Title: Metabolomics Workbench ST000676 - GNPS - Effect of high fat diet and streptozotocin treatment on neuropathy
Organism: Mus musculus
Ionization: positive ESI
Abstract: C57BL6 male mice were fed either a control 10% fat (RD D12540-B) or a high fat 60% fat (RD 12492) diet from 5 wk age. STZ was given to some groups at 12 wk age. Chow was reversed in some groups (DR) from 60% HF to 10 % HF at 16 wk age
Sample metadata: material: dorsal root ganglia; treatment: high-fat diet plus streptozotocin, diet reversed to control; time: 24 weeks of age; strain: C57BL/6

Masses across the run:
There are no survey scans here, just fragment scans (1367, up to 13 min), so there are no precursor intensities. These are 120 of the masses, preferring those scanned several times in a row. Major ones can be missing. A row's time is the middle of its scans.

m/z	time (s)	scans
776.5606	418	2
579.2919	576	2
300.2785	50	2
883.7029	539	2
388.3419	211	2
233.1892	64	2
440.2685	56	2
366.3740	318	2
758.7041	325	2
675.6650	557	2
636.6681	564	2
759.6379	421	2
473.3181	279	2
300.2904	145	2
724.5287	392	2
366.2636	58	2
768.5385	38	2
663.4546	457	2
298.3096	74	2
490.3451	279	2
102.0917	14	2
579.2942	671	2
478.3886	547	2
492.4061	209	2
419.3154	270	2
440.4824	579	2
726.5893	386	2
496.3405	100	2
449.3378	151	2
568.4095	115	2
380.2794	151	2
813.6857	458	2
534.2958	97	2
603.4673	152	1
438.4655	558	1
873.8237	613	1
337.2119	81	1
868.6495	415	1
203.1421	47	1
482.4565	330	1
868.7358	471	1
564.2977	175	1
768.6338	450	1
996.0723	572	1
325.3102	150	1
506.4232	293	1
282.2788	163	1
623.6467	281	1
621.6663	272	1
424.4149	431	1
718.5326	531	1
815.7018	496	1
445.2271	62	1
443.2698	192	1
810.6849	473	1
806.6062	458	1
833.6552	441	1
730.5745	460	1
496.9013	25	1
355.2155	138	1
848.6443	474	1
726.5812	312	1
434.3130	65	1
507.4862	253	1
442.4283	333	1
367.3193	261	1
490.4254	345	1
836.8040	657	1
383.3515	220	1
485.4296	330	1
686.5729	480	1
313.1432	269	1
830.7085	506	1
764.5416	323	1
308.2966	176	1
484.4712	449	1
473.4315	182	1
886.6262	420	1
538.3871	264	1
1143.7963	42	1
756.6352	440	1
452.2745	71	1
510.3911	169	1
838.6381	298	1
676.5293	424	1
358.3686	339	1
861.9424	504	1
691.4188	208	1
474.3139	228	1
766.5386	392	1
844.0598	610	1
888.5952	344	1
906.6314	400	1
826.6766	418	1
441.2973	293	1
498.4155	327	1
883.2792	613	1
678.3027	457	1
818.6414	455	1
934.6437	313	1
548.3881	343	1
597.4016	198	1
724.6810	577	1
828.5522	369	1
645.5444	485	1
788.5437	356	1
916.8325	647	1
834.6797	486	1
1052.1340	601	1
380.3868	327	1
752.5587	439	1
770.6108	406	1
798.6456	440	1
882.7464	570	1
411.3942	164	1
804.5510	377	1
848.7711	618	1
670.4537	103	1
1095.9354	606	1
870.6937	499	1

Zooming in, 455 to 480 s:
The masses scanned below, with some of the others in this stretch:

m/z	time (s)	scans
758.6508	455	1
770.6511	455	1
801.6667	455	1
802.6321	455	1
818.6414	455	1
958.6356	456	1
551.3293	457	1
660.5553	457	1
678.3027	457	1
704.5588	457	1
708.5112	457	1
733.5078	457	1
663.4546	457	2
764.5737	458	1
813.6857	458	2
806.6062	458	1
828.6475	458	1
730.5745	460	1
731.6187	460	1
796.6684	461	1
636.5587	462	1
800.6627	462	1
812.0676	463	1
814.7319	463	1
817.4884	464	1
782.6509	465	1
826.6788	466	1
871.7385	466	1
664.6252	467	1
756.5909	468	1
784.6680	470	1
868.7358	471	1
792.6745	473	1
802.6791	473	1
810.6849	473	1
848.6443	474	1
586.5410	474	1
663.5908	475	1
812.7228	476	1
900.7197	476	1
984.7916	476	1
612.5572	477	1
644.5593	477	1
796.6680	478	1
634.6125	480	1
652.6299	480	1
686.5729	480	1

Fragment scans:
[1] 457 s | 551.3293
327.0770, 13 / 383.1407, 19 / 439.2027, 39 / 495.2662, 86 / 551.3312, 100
Precursor loses C4H8 to 495.2662. Peaks explained: 495.2662 C30H40O4P+, 439.2027 C26H32O4P+, 383.1407 C22H24O4P+, 327.0770 C18H16O4P+. Ion C34H48O4P+, likely [M+H]+ of C34H47O4P; structure open. (p = 0.75).
Candidates for C34H47O4P [M+H]+, with the chance of each: bis(2,4-ditert-butylphenyl) phenyl phosphate, CC(C)(C)c1ccc(OP(=O)(Oc2ccccc2)Oc2ccc(C(C)(C)C)cc2C(C)(C)C)c(C(C)(C)C)c1 0.28; CC(C)(C)c1ccc(OP(=O)(Oc2ccc(C(C)(C)C)cc2)Oc2ccc(C(C)(C)C)cc2C(C)(C)C)cc1 (in silico) 0.03; not listed 0.69

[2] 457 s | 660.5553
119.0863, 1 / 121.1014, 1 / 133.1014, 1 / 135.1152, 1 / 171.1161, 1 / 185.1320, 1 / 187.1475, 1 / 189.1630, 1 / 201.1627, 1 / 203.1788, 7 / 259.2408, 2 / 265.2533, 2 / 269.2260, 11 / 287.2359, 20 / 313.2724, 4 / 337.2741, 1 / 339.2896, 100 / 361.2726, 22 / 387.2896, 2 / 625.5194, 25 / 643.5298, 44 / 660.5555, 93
Assigned ions: 643.5298 C41H71O5+, 339.2896 C21H39O3+. [M+NH4]+ of DG 18:1_20:4, C41H70O5 (rule-based lipid annotation).

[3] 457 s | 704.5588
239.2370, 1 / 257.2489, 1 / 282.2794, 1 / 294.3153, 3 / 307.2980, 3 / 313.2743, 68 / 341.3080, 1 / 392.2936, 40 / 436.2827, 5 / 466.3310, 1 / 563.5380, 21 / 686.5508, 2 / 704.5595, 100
Ion C39H79NO7P+, likely [M+H]+ of C39H78NO7P; structure open. (p = 1.00) Class: Glycerophospholipids.

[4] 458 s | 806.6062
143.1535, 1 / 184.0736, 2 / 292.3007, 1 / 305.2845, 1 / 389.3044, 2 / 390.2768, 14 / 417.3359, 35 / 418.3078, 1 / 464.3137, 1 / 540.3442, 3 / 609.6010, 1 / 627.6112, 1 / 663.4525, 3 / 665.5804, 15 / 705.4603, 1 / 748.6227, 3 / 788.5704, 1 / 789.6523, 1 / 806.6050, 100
Ion formula C47H85NO7P+; adduct and structure open. (p = 0.99) Class: Glycerophospholipids.

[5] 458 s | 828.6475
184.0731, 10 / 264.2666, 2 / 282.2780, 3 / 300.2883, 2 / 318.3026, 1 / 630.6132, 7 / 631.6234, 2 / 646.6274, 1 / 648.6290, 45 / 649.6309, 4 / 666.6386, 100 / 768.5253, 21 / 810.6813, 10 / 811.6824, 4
Ion formula probably C47H91NO8P+. A better scan would help confirm this. (p = 0.72)

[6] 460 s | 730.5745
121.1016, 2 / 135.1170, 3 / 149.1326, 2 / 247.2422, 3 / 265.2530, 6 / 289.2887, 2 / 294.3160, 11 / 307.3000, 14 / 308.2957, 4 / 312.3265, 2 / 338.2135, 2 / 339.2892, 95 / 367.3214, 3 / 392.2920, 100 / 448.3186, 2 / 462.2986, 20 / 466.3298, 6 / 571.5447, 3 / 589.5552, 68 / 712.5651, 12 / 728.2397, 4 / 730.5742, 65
Ion C41H81NO7P+, likely [M+H]+ of C41H80NO7P; structure open. (p = 0.99) Class: Glycerophospholipids.

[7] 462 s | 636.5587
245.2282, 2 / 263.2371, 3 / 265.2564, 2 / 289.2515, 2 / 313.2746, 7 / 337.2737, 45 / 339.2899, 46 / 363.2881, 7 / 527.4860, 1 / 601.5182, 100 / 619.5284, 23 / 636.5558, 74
Lipid: DG 18:1_18:2 (C39H70O5, [M+NH4]+).

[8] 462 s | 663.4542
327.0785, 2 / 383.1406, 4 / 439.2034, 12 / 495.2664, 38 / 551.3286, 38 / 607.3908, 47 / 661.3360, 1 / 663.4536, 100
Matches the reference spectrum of Tris(2,4-di-tert-butylphenyl)phosphate. Formula C42H63O4P, ion [M+H]+, structure CC(C)(C)c1ccc(OP(=O)(Oc2ccc(C(C)(C)C)cc2C(C)(C)C)Oc2ccc(C(C)(C)C)cc2C(C)(C)C)c(C(C)(C)C)c1. A positional isomer or stereoisomer could give the same spectrum. Compound class: Organic acids and derivatives / Organic phosphoric acids and derivatives.

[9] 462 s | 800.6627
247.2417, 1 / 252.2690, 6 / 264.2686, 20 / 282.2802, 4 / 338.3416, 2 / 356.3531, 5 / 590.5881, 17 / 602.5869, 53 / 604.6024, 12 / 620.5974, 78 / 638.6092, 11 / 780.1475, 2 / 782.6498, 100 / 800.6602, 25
Fragment formulas: 782.6498 C46H88NO8+, 620.5974 C40H78NO3+, 602.5869 C40H76NO2+, 264.2686 C18H34N+. Ion formula C46H90NO9+; adduct and structure open. (p = 1.00) Class: Fatty Acyls.

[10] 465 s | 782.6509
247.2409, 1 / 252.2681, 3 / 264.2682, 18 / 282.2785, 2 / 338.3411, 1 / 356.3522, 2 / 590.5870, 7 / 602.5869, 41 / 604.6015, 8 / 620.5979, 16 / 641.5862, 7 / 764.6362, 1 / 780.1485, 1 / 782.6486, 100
[M+H]+ of HexCer 18:1;O2/22:1, C46H87NO8 (rule-based lipid annotation). Double-bond positions are not determined.

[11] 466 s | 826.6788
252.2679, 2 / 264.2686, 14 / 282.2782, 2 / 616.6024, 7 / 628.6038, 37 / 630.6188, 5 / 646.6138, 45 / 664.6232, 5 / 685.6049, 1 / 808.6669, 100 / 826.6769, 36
Ion C48H92NO9+, likely [M+H]+ of C48H91NO9; structure open. (p = 0.99)

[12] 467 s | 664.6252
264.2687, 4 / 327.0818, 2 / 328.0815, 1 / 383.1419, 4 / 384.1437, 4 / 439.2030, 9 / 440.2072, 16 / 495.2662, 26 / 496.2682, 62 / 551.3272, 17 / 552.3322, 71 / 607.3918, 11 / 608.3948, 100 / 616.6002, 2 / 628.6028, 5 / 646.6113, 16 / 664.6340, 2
Precursor loses H2O to 646.6113. Fragments: 646.6113 C42H80NO3+, 628.6028 C42H78NO2+. Ion formula probably C42H82NO4+. Some main peaks are unassigned, so the spectrum may be mixed.

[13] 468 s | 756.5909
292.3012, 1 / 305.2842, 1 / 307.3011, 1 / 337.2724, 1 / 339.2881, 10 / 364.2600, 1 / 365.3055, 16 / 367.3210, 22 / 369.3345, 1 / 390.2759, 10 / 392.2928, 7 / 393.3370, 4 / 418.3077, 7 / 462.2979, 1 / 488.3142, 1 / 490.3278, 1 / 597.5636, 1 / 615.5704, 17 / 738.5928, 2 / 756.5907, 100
Peaks explained: 615.5704 C41H75O3+, 390.2759 C20H41NO4P+, 367.3210 C23H43O3+, 365.3055 C23H41O3+. Ion C43H83NO7P+, likely [M+H]+ of C43H82NO7P; structure open. (p = 0.98) Class: Glycerophospholipids.

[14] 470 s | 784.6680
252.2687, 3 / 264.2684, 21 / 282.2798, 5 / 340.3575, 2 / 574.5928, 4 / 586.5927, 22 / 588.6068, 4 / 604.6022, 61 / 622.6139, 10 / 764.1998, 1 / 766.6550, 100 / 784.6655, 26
Ion C46H90NO8+, likely [M+H]+ of C46H89NO8; structure open. (p = 1.00) Class: Sphingolipids.

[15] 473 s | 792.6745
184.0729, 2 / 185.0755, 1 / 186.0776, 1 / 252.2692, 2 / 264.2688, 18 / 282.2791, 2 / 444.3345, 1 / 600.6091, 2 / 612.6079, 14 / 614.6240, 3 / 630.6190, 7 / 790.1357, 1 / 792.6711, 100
Precursor loses C6H10O5 to 630.6190, C6H12O6 to 612.6079. Likely the lipid HexCer 42:2;O2 (C48H91NO8, [M+H-H2O]+). (p = 0.78)

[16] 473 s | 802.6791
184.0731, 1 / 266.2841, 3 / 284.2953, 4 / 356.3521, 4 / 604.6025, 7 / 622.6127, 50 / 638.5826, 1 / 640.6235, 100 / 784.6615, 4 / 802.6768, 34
Precursor loses C6H10O5 to 640.6235, C6H12O6 to 622.6127. Likely the lipid HexCer 40:0;O3 (C46H91NO9, [M+H]+). (p = 0.80)

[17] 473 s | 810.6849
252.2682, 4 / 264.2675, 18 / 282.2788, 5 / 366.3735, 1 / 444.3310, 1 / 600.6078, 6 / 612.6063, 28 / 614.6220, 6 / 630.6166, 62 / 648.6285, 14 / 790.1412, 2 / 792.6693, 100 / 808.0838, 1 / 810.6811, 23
Elutes with scan 15, and together they fit one molecule, C48H91NO8, as [M+H-H2O]+ there and [M+H]+ here. That would make the ion C48H92NO8+.

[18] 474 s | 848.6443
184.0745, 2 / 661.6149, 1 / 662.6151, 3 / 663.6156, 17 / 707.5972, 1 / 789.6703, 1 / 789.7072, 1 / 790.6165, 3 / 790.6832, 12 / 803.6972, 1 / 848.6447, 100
A weak lead: PC O-40:4, C48H90NO7P, [M+Na]+. What was isolated is the M+2 isotope of that ion. (p = 0.50)

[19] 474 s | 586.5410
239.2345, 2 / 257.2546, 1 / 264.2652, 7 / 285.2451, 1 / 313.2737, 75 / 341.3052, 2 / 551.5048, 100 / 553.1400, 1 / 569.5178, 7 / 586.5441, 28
Peaks explained: 551.5048 C35H67O4+, 313.2737 C19H37O3+. Fragments are those of a diacylglycerol. Mass fits DG 16:0_16:0, C35H68O5, as [M+NH4]+. Branching and the place of the chain on the backbone are not determined.

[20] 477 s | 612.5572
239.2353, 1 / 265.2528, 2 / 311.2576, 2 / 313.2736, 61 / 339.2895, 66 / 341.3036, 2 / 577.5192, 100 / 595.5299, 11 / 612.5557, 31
diacylglycerol; DG 16:0_18:1; C37H70O5; [M+NH4]+.

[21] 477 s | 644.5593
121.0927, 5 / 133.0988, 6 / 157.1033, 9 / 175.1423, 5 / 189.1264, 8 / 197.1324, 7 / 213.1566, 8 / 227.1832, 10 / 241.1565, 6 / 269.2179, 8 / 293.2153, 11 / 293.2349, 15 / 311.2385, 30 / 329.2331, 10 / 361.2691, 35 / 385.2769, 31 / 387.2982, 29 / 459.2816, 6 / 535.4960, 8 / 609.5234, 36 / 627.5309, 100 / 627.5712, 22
Precursor loses NH3 to 627.5309, H2O + NH3 to 609.5234. Fragments: 627.5309 C41H71O4+, 609.5234 C41H69O3+, 311.2385 C22H31O+. Ion formula probably C41H74NO4+. (p = 0.54)

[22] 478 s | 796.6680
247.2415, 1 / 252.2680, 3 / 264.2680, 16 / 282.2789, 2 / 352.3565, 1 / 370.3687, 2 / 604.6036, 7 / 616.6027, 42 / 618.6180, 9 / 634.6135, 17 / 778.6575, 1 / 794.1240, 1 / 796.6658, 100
HexCer 18:1;O2/23:1, C47H89NO8, [M+H]+; hexosylceramide by its class-specific fragments.

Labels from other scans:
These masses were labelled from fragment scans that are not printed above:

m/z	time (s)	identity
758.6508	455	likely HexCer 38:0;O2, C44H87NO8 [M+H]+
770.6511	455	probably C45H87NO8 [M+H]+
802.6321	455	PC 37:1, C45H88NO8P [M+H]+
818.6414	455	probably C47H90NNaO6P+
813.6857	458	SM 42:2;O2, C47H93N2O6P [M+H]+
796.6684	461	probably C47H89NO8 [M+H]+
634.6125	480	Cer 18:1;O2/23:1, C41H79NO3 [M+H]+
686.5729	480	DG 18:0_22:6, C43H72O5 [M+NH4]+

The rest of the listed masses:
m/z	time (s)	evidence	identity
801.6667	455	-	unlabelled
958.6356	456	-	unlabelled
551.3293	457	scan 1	probably C34H47O4P [M+H]+
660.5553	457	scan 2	DG 18:1_20:4, C41H70O5 [M+NH4]+
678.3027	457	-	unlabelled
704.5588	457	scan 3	probably C39H78NO7P [M+H]+
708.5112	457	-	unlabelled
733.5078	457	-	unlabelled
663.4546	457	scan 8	putatively Tris(2,4-di-tert-butylphenyl)phosphate, C42H63O4P [M+H]+, usually a lab contaminant
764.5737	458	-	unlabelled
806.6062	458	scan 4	C47H85NO7P+
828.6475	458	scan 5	tentatively C47H91NO8P+
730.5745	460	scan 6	probably C41H80NO7P [M+H]+
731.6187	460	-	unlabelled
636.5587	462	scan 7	DG 18:1_18:2, C39H70O5 [M+NH4]+
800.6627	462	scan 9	C46H90NO9+
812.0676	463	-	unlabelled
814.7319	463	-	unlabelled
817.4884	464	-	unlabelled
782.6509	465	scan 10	HexCer 18:1;O2/22:1, C46H87NO8 [M+H]+
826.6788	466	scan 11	probably C48H91NO9 [M+H]+
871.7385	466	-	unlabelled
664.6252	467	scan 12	tentatively C42H82NO4+ (the spectrum may be mixed)
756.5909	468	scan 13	probably C43H82NO7P [M+H]+
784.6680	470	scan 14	probably C46H89NO8 [M+H]+
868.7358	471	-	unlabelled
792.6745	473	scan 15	likely HexCer 42:2;O2, C48H91NO8 [M+H-H2O]+
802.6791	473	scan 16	likely HexCer 40:0;O3, C46H91NO9 [M+H]+
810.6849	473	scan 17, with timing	probably [M+H]+ of the molecule that gives 792.6745 (likely HexCer 42:2;O2)
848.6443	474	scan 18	perhaps an isotope peak of C48H90NNaO7P+
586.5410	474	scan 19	DG 16:0_16:0, C35H68O5 [M+NH4]+
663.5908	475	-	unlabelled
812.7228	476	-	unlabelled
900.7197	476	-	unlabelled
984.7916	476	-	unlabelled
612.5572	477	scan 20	DG 16:0_18:1, C37H70O5 [M+NH4]+
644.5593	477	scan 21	tentatively C41H74NO4+
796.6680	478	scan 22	HexCer 18:1;O2/23:1, C47H89NO8 [M+H]+
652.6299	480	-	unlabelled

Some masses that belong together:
- At 473 s, 2 masses probably come from one molecule, likely HexCer 42:2;O2 (C48H91NO8): 792.6745 [M+H-H2O]+ and 810.6849 [M+H]+.